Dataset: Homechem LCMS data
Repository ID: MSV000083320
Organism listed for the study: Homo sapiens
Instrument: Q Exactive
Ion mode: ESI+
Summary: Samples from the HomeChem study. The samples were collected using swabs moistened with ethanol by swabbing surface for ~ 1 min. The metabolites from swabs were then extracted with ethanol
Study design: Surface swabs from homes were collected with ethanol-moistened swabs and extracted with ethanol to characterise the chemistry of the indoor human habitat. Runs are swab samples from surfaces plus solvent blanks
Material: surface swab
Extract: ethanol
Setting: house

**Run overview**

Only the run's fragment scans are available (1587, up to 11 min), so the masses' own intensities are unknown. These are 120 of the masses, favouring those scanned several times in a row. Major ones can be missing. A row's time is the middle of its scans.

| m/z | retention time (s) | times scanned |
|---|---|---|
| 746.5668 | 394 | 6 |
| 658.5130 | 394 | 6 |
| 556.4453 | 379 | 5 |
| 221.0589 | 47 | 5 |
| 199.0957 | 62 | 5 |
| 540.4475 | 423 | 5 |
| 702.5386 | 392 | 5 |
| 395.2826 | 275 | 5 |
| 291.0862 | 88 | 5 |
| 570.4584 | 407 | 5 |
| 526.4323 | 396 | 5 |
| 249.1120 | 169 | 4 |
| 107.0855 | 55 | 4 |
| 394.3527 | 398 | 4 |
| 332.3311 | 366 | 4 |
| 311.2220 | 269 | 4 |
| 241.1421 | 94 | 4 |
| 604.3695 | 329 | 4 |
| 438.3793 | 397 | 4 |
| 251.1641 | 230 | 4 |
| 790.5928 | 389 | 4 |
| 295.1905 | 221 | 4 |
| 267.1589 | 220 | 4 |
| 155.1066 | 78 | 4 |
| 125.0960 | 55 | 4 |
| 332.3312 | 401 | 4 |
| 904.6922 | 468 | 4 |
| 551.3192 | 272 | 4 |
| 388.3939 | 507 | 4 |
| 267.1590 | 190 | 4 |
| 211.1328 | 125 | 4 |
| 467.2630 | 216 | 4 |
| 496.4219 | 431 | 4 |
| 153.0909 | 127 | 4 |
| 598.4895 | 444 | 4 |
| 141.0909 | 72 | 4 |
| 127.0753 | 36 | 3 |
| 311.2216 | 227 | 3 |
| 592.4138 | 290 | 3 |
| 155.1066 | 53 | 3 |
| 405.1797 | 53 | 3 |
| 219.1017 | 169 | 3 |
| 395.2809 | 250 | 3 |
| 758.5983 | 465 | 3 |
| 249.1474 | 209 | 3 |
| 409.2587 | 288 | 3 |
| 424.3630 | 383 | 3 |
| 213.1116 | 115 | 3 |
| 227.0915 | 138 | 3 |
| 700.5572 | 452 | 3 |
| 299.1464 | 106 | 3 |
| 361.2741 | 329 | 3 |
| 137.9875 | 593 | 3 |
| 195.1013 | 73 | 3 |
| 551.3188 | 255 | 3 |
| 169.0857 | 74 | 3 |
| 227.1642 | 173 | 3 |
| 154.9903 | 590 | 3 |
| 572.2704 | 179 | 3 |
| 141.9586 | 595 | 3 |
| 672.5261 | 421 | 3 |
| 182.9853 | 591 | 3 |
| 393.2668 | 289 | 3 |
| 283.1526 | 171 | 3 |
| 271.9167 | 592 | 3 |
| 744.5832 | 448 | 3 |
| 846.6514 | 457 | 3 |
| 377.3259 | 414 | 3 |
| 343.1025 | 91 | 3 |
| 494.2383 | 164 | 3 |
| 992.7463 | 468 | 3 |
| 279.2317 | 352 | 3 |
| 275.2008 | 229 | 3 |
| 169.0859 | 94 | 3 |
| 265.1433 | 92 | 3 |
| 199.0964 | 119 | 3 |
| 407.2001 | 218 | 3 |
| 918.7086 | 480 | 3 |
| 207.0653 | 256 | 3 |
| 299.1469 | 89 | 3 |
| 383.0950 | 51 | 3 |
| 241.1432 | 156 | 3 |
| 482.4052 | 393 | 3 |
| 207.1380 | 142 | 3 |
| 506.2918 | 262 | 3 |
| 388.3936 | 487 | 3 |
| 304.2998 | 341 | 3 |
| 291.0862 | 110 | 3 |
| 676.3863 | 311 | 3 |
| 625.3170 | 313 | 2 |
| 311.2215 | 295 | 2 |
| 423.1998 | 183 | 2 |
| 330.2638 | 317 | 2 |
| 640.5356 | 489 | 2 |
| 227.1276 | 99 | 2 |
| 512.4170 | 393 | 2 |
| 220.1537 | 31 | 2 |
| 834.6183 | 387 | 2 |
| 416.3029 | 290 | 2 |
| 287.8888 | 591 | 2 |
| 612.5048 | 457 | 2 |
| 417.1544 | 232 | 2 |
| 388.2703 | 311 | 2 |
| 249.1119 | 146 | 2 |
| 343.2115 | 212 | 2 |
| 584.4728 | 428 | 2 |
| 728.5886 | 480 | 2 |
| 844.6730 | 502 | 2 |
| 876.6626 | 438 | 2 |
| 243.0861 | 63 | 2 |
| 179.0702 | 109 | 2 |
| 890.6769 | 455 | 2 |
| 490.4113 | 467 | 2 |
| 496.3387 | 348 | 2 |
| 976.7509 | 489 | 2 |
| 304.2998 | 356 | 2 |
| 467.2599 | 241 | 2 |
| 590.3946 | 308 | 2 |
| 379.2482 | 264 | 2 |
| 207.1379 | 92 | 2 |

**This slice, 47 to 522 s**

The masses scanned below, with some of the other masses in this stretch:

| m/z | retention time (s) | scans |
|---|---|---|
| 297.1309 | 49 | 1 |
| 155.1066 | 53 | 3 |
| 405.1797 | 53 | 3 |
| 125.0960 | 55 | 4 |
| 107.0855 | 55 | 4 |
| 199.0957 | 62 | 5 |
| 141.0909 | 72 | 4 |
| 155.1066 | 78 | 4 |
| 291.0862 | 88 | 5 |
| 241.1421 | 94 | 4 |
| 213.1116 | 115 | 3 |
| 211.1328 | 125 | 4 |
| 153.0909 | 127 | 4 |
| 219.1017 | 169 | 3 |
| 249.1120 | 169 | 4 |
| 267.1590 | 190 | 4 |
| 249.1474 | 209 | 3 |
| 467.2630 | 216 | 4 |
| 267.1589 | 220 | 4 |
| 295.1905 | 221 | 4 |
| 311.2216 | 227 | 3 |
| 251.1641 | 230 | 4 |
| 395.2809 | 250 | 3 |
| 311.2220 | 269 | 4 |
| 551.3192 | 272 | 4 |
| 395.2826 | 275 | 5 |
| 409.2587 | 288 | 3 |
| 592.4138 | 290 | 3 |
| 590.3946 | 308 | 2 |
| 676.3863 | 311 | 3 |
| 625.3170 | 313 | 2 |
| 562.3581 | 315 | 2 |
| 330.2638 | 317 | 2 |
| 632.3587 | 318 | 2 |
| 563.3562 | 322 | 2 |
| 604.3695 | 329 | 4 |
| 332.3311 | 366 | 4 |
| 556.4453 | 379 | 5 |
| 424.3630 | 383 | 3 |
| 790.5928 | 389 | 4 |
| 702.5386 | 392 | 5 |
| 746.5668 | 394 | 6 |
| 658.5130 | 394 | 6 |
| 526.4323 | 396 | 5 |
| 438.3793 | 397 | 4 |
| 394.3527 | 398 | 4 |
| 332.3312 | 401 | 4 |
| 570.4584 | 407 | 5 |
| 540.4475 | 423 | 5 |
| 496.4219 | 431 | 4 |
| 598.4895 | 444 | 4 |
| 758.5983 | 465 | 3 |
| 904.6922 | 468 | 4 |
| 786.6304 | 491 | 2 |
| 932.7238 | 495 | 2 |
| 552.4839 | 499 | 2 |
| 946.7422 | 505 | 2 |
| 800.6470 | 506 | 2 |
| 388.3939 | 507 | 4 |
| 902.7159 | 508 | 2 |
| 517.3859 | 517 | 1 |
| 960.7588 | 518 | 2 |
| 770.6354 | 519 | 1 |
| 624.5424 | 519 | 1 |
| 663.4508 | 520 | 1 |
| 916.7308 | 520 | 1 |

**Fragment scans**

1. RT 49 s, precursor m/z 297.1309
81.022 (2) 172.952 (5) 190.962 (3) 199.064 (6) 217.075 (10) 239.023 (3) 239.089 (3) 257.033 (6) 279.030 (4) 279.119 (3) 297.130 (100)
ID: Tentative composition C13H22NaO6+. This ion alone may not settle the call.

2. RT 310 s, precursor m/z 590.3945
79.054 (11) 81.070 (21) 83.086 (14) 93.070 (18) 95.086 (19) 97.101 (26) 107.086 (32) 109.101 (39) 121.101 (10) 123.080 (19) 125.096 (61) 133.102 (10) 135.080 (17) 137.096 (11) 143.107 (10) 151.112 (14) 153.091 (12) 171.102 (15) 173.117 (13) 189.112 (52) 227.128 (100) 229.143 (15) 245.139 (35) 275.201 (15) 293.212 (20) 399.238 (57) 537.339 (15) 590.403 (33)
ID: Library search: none. Formula: undetermined. Low-mass fragments fit 173.117 C9H17O3+, 171.102 C9H15O3+, 151.112 C10H15O+, 143.107 C8H15O2+, 137.096 C9H13O+, 135.080 C9H11O+, 133.102 C10H13+, 125.096 C8H13O+, 123.080 C8H11O+, 121.101 C9H13+, 109.101 C8H13+, 107.086 C8H11+, 97.101 C7H13+, 95.086 C7H11+, 93.070 C7H9+, 83.086 C6H11+, 81.070 C6H9+, 79.054 C6H7+.

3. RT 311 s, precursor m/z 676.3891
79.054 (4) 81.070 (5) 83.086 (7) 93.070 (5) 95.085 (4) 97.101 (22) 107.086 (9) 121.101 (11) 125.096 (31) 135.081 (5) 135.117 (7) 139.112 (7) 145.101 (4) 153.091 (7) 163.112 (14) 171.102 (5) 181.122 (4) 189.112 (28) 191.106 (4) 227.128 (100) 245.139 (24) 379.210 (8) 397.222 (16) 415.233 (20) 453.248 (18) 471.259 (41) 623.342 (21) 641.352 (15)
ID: Tentative composition C33H58NO13+. This ion alone may not settle the call.
Assigned peaks: 81.070 C6H9+; 83.086 C6H11+; 93.070 C7H9+; 97.101 C7H13+; 107.086 C8H11+; 121.101 C9H13+; 125.096 C8H13O+; 135.081 C9H11O+; 135.117 C10H15+; 139.112 C9H15O+; 145.101 C11H13+; 153.091 C9H13O2+; 163.112 C11H15O+; 171.102 C9H15O3+; 189.112 C9H17O4+; 227.128 C12H19O4+; 245.139 C12H21O5+; 379.210 C21H31O6+; 397.222 C21H33O7+; 415.233 C21H35O8+; 453.248 C24H37O8+; 471.259 C24H39O9+; 623.342 C33H51O11+ (loss of 2 H2O + NH3); 641.352 C33H53O12+ (loss of H2O + NH3)

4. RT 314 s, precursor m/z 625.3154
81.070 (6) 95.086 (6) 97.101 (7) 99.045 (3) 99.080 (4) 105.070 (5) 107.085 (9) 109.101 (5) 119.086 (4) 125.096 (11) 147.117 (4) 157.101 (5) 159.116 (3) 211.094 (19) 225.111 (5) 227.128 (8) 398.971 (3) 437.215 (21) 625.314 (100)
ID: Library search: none. Formula: undetermined. Low-mass fragments fit 157.101 C12H13+, 147.117 C11H15+, 125.096 C8H13O+, 119.086 C9H11+, 109.101 C8H13+, 107.085 C8H11+, 105.070 C8H9+, 99.080 C6H11O+, 99.045 C5H7O2+, 97.101 C7H13+, 95.086 C7H11+, 81.070 C6H9+.

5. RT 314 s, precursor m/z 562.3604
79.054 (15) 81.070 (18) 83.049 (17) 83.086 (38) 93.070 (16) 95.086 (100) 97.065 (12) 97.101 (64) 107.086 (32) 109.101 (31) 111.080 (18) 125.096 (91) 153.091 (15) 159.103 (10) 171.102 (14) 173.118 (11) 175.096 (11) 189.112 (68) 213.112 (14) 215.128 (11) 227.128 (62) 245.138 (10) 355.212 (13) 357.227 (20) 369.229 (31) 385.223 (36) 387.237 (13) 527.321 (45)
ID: Tentative composition C28H52NO10+.
Assigned peaks: 79.054 C6H7+; 81.070 C6H9+; 83.049 C5H7O+; 83.086 C6H11+; 93.070 C7H9+; 95.086 C7H11+; 97.065 C6H9O+; 97.101 C7H13+; 107.086 C8H11+; 109.101 C8H13+; 111.080 C7H11O+; 125.096 C8H13O+; 153.091 C9H13O2+; 171.102 C9H15O3+; 173.118 C9H17O3+; 175.096 C8H15O4+; 189.112 C9H17O4+; 213.112 C11H17O4+; 215.128 C11H19O4+; 227.128 C12H19O4+; 245.138 C12H21O5+; 355.212 C19H31O6+; 357.227 C19H33O6+; 385.223 C20H33O7+; 387.237 C20H35O7+; 527.321 C28H47O9+ (loss of H2O + NH3)

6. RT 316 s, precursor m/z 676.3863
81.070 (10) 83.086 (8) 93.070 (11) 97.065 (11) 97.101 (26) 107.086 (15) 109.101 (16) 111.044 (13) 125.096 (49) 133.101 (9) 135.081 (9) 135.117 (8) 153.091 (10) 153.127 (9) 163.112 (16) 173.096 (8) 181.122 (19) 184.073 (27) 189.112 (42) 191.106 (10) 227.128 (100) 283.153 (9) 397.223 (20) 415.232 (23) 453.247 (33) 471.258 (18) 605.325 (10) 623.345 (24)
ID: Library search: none. Formula candidates: C40H54NO8+, score 0.10. Low-mass fragments fit 163.112 C11H15O+, 153.127 C10H17O+, 135.117 C10H15+, 135.081 C9H11O+, 133.101 C10H13+, 125.096 C8H13O+, 111.044 C6H7O2+, 109.101 C8H13+, 107.086 C8H11+, 97.101 C7H13+, 97.065 C6H9O+, 93.070 C7H9+, 83.086 C6H11+, 81.070 C6H9+.

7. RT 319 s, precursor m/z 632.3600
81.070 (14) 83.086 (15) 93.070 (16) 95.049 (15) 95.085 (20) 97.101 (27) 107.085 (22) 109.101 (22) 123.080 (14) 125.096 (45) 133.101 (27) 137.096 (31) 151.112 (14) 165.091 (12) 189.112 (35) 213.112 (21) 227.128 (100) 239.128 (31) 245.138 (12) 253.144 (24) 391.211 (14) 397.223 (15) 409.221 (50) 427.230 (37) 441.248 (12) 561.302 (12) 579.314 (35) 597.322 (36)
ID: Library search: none. Formula candidates: C35H54NO7S+, score 0.22. Mass differences fit H2O + NH3 to 597.322. Low-mass fragments fit 151.112 C10H15O+, 137.096 C9H13O+, 133.101 C10H13+, 125.096 C8H13O+, 123.080 C8H11O+, 109.101 C8H13+, 107.085 C8H11+, 97.101 C7H13+, 95.085 C7H11+, 95.049 C6H7O+, 93.070 C7H9+, 83.086 C6H11+, 81.070 C6H9+.

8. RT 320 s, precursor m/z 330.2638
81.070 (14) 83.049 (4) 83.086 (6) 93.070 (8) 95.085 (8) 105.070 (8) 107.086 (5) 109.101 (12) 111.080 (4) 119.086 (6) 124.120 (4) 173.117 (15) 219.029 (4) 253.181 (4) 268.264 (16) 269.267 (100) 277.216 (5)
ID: Ion C18H36NO4+, likely [M+NH4]+ of C18H32O4; structure open. Much of the strong signal is not assigned to this ion.

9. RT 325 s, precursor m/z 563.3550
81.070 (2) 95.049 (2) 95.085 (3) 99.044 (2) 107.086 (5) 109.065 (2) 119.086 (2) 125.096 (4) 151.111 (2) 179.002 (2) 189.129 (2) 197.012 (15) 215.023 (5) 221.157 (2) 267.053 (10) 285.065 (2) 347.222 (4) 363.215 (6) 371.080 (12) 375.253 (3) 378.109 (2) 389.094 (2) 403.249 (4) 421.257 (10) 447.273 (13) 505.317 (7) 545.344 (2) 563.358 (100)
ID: Tentative composition C30H52NaO8+.
Structure candidates for C30H52O8 [M+Na]+, most likely first: CC(C)(O)C=CCC(C)(O)C1CCC(C)(C2CCC(C3(C)CCC(C(C)(O)CC=CC(C)(C)OO)O3)O2)O1 11%; something else 89%
Assigned peaks: 81.070 C6H9+; 95.049 C6H7O+; 95.085 C7H11+; 99.044 C5H7O2+; 107.086 C8H11+; 109.065 C7H9O+; 119.086 C9H11+; 125.096 C8H13O+; 151.111 C10H15O+; 347.222 C21H31O4+; 375.253 C23H35O4+; 447.273 C24H40NaO6+; 545.344 C30H50NaO7+ (loss of H2O); 563.358 precursor

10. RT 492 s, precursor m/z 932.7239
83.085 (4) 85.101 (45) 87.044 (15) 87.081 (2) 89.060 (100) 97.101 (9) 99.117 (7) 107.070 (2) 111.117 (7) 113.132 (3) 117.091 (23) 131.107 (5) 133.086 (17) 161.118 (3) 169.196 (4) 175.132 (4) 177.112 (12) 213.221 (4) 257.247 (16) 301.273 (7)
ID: Ion C48H102NO15+, likely [M+NH4]+ of C48H98O15; structure open.
Assigned peaks: 85.101 C6H13+; 87.044 C4H7O2+; 89.060 C4H9O2+; 97.101 C7H13+; 99.117 C7H15+; 111.117 C8H15+; 117.091 C6H13O2+; 131.107 C7H15O2+; 133.086 C6H13O3+; 169.196 C12H25+; 177.112 C8H17O4+; 213.221 C14H29O+; 257.247 C16H33O2+; 301.273 C18H37O3+

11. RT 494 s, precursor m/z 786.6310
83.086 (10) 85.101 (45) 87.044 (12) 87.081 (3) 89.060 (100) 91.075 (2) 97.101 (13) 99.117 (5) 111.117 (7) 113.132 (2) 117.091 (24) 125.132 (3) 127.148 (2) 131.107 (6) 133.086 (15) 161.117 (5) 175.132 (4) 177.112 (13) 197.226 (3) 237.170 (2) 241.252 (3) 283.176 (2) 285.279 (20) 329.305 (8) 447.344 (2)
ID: Tentatively CCCCCCCCCCCCCCOCC(C)OCC(C)OCC(C)OCC(C)OCC(C)OCCOCCOCCOCCOCCOCCO or a related isomer (C41H84O12, [M+NH4]+). Class: Organooxygen compounds.
Structure candidates for C41H84O12 [M+NH4]+, most likely first: CCCCCCCCCCCCCCOCC(C)OCC(C)OCC(C)OCC(C)OCC(C)OCCOCCOCCOCCOCCOCCO 12%; something else 88%
Assigned peaks: 83.086 C6H11+; 85.101 C6H13+; 87.044 C4H7O2+; 97.101 C7H13+; 99.117 C7H15+; 111.117 C8H15+; 117.091 C6H13O2+; 131.107 C7H15O2+; 161.117 C8H17O3+; 285.279 C18H37O2+; 329.305 C20H41O3+

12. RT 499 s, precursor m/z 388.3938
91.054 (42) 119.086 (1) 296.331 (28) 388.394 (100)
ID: Tentatively N-Benzyldimethylstearyl ammonium, CCCCCCCCCCCCCCCCCC[N+](C)(C)Cc1ccccc1 or a related isomer (C27H50N, [M]+). Class: Benzene and substituted derivatives.
Assigned peaks: 91.054 C7H7+; 296.331 C20H42N+ (loss of C7H8); 388.394 precursor

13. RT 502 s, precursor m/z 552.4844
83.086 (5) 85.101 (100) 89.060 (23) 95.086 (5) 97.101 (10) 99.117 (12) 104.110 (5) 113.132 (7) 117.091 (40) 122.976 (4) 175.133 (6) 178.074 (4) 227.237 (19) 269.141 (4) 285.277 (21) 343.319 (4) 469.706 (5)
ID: Ion C30H66NO7+, likely [M+NH4]+ of C30H62O7; structure open. Class: Organooxygen compounds. A better scan would help confirm this.
Assigned peaks: 83.086 C6H11+; 85.101 C6H13+; 95.086 C7H11+; 97.101 C7H13+; 99.117 C7H15+; 113.132 C8H17+; 117.091 C6H13O2+; 175.133 C9H19O3+; 227.237 C15H31O+

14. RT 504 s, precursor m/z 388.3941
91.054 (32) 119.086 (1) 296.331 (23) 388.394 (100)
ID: Tentatively N-Benzyldimethylstearyl ammonium, CCCCCCCCCCCCCCCCCC[N+](C)(C)Cc1ccccc1 or a related isomer (C27H50N, [M]+). Class: Benzene and substituted derivatives.
Assigned peaks: 91.054 C7H7+; 119.086 C9H11+; 296.331 C20H42N+ (loss of C7H8); 388.394 precursor

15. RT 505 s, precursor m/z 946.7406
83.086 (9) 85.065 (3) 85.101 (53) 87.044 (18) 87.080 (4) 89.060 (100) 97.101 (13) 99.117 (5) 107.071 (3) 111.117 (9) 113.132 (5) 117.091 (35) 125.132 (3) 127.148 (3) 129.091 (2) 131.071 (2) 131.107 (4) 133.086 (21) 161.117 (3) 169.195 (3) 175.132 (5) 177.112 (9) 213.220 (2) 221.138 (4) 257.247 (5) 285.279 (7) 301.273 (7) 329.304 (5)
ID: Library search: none. Formula: undetermined. Low-mass fragments fit 133.086 C6H13O3+, 117.091 C6H13O2+, 113.132 C8H17+, 111.117 C8H15+, 97.101 C7H13+, 89.060 C4H9O2+, 87.044 C4H7O2+, 85.101 C6H13+, 83.086 C6H11+.

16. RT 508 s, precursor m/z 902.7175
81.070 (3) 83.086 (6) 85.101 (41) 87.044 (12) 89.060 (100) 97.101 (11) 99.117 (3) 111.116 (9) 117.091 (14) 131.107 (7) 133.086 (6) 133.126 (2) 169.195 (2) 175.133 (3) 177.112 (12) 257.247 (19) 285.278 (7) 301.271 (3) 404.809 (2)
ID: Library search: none. Formula: undetermined. Low-mass fragments fit 133.086 C6H13O3+, 131.107 C7H15O2+, 117.091 C6H13O2+, 111.116 C8H15+, 97.101 C7H13+, 89.060 C4H9O2+, 87.044 C4H7O2+, 85.101 C6H13+, 83.086 C6H11+.

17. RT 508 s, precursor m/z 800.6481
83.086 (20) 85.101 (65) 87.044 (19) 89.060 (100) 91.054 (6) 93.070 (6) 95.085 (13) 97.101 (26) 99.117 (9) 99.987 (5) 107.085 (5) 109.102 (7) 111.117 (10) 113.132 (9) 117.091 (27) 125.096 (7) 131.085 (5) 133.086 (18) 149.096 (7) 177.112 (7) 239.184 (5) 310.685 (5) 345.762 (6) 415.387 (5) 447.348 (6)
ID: Ion C42H90NO12+, likely [M+NH4]+ of C42H86O12; structure open.
Structure candidates for C42H86O12 [M+NH4]+, most likely first: CCCCCCCCCCCCCCOCC(C)OCC(C)OCC(C)OCC(C)OCC(C)OCC(C)OCCOCCOCCOCCOCCO 25%; something else 75%
Assigned peaks: 83.086 C6H11+; 85.101 C6H13+; 87.044 C4H7O2+; 91.054 C7H7+; 93.070 C7H9+; 95.085 C7H11+; 97.101 C7H13+; 99.117 C7H15+; 107.085 C8H11+; 109.102 C8H13+; 111.117 C8H15+; 113.132 C8H17+; 117.091 C6H13O2+; 125.096 C8H13O+; 131.085 C10H11+; 149.096 C10H13O+

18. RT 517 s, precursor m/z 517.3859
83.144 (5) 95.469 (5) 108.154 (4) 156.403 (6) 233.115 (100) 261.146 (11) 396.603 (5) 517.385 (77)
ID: Tentative composition C30H54NaO5+.
Assigned peaks: 233.115 C12H18NaO3+; 261.146 C14H22NaO3+; 517.385 precursor

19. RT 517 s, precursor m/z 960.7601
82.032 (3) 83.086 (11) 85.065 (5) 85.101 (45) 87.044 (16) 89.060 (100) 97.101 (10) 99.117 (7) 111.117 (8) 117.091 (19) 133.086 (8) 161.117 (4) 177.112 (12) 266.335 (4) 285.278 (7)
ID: Tentative composition C50H106NO15+.
Assigned peaks: 83.086 C6H11+; 85.065 C5H9O+; 85.101 C6H13+; 87.044 C4H7O2+; 89.060 C4H9O2+; 97.101 C7H13+; 99.117 C7H15+; 111.117 C8H15+; 117.091 C6H13O2+; 133.086 C6H13O3+; 177.112 C8H17O4+; 285.278 C18H37O2+

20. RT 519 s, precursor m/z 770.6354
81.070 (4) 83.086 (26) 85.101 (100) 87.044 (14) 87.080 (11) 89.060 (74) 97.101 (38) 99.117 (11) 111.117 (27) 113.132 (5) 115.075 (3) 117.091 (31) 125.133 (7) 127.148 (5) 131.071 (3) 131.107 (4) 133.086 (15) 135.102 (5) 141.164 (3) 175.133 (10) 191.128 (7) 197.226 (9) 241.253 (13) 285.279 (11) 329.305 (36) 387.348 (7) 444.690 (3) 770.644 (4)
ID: Tentative composition C41H88NO11+.
Assigned peaks: 81.070 C6H9+; 83.086 C6H11+; 85.101 C6H13+; 87.044 C4H7O2+; 87.080 C5H11O+; 97.101 C7H13+; 99.117 C7H15+; 111.117 C8H15+; 113.132 C8H17+; 117.091 C6H13O2+; 125.133 C9H17+; 127.148 C9H19+; 131.107 C7H15O2+; 135.102 C6H15O3+; 175.133 C9H19O3+; 191.128 C9H19O4+; 197.226 C14H29+; 241.253 C16H33O+; 285.279 C18H37O2+; 329.305 C20H41O3+; 387.348 C23H47O4+; 770.644 precursor

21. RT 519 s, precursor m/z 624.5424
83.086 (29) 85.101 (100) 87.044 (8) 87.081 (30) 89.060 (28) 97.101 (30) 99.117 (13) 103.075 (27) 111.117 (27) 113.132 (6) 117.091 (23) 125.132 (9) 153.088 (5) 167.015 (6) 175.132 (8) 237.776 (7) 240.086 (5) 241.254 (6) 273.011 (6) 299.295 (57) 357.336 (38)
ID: Tentatively CCCCCCCCCCCCCCCOCC(C)OCC(C)OCC(C)OCC(C)OCC(C)OCCOCCO or a related isomer (C34H70O8, [M+NH4]+). Class: Organooxygen compounds.
Assigned peaks: 83.086 C6H11+; 85.101 C6H13+; 87.044 C4H7O2+; 87.081 C5H11O+; 97.101 C7H13+; 99.117 C7H15+; 103.075 C5H11O2+; 111.117 C8H15+; 113.132 C8H17+; 117.091 C6H13O2+; 125.132 C9H17+; 175.132 C9H19O3+; 299.295 C19H39O2+

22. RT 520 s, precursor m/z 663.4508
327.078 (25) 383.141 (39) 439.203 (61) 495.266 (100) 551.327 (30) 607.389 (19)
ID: Likely Tris(2,4-di-tert-butylphenyl)phosphate, CC(C)(C)c1ccc(OP(=O)(Oc2ccc(C(C)(C)C)cc2C(C)(C)C)Oc2ccc(C(C)(C)C)cc2C(C)(C)C)c(C(C)(C)C)c1 (C42H63O4P, [M+H]+). Class: Organic phosphoric acids and derivatives.
Structure candidates for C42H63O4P [M+H]+, most likely first: Tris(2,4-di-tert-butylphenyl)phosphate, CC(C)(C)c1ccc(OP(=O)(Oc2ccc(C(C)(C)C)cc2C(C)(C)C)Oc2ccc(C(C)(C)C)cc2C(C)(C)C)c(C(C)(C)C)c1 76%; tris(3,5-ditert-butylphenyl) phosphate, CC(C)(C)c1cc(OP(=O)(Oc2cc(C(C)(C)C)cc(C(C)(C)C)c2)Oc2cc(C(C)(C)C)cc(C(C)(C)C)c2)cc(C(C)(C)C)c1 4%; something else 20%
Assigned peaks: 327.078 C18H16O4P+; 383.141 C22H24O4P+; 439.203 C26H32O4P+; 495.266 C30H40O4P+; 551.327 C34H48O4P+; 607.389 C38H56O4P+ (loss of C4H8)

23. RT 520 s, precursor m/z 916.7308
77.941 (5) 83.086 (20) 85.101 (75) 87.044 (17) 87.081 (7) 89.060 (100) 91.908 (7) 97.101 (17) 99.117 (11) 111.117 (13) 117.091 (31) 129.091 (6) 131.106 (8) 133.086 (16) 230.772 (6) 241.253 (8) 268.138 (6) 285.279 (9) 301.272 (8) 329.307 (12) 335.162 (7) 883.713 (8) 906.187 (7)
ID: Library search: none. Formula: undetermined. Low-mass fragments fit 133.086 C6H13O3+, 131.106 C7H15O2+, 129.091 C7H13O2+, 117.091 C6H13O2+, 111.117 C8H15+, 99.117 C7H15+, 97.101 C7H13+, 89.060 C4H9O2+, 87.081 C5H11O+, 87.044 C4H7O2+, 85.101 C6H13+, 83.086 C6H11+.

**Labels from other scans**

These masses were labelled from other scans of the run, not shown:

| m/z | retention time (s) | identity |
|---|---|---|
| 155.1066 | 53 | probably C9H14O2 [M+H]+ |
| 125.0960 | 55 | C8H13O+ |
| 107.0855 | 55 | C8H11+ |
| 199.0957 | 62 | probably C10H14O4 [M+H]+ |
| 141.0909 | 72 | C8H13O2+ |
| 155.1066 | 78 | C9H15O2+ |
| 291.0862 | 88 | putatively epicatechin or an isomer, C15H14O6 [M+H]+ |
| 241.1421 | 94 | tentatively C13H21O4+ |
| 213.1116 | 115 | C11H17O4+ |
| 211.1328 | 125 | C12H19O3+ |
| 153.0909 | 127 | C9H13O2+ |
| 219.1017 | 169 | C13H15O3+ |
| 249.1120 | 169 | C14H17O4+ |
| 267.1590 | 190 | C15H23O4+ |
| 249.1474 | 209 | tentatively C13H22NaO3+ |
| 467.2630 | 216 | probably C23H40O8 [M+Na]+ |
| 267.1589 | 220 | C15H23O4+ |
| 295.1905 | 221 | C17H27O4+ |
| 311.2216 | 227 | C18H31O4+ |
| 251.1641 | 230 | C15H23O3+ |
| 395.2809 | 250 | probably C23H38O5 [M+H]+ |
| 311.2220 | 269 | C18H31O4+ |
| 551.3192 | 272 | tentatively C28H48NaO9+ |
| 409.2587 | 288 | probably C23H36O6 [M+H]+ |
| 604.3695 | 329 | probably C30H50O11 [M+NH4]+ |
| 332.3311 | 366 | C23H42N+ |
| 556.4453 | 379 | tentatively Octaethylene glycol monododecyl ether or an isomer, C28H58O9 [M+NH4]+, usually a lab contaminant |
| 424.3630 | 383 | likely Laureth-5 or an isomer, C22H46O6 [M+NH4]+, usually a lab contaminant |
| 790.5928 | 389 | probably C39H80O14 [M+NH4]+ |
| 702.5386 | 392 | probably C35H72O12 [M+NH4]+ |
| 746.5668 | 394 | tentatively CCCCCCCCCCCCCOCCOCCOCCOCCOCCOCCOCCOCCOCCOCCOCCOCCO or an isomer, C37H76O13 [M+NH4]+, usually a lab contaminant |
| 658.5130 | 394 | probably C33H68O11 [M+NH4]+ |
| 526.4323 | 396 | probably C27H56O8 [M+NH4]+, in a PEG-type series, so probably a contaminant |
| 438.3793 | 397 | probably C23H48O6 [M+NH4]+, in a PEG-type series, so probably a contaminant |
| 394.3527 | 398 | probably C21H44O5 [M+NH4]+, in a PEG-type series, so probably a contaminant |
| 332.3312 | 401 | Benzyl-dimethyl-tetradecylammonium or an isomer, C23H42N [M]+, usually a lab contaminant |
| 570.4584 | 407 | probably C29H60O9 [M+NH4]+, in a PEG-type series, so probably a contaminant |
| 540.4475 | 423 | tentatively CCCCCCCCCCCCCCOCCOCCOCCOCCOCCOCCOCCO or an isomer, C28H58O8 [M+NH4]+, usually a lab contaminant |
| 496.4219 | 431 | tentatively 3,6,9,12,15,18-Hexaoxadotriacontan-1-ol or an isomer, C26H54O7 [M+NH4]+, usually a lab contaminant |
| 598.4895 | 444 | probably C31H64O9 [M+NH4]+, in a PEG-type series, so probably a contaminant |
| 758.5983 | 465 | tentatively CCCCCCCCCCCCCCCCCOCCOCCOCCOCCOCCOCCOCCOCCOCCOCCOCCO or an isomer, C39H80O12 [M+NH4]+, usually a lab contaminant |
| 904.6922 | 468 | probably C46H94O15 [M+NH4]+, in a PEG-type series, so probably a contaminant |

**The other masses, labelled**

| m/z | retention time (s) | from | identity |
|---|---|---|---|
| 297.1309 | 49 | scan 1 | tentatively C13H22NaO6+ |
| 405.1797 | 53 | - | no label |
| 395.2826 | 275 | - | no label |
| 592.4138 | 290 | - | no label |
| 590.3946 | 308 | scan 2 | no label |
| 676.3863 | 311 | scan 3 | tentatively C33H58NO13+ |
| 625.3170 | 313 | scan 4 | no label |
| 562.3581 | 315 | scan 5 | tentatively C28H52NO10+ |
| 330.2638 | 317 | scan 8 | probably C18H32O4 [M+NH4]+ (the spectrum may be mixed) |
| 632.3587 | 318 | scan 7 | no label |
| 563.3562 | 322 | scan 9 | tentatively C30H52NaO8+ |
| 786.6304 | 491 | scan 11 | tentatively CCCCCCCCCCCCCCOCC(C)OCC(C)OCC(C)OCC(C)OCC(C)OCCOCCOCCOCCOCCOCCO or an isomer, C41H84O12 [M+NH4]+, usually a lab contaminant |
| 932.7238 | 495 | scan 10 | probably C48H98O15 [M+NH4]+, in a PEG-type series, so probably a contaminant |
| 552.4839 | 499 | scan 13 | probably C30H62O7 [M+NH4]+, in a PEG-type series, so probably a contaminant |
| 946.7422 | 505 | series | likely an ethoxylated polymer, in a series with steps of C2H4O |
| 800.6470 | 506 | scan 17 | probably C42H86O12 [M+NH4]+, in a PEG-type series, so probably a contaminant |
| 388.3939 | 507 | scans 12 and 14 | tentatively N-Benzyldimethylstearyl ammonium or an isomer, C27H50N [M]+, usually a lab contaminant |
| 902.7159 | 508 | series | likely an ethoxylated polymer, in a series with steps of C2H4O |
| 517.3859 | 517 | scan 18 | tentatively C30H54NaO5+ |
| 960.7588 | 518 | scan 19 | tentatively C50H106NO15+ |
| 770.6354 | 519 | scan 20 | tentatively C41H88NO11+, in a PEG-type series, so probably a contaminant |
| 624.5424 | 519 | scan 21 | tentatively CCCCCCCCCCCCCCCOCC(C)OCC(C)OCC(C)OCC(C)OCC(C)OCCOCCO or an isomer, C34H70O8 [M+NH4]+, usually a lab contaminant |
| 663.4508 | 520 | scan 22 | likely Tris(2,4-di-tert-butylphenyl)phosphate, C42H63O4P [M+H]+, usually a lab contaminant |
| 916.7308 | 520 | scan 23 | no label |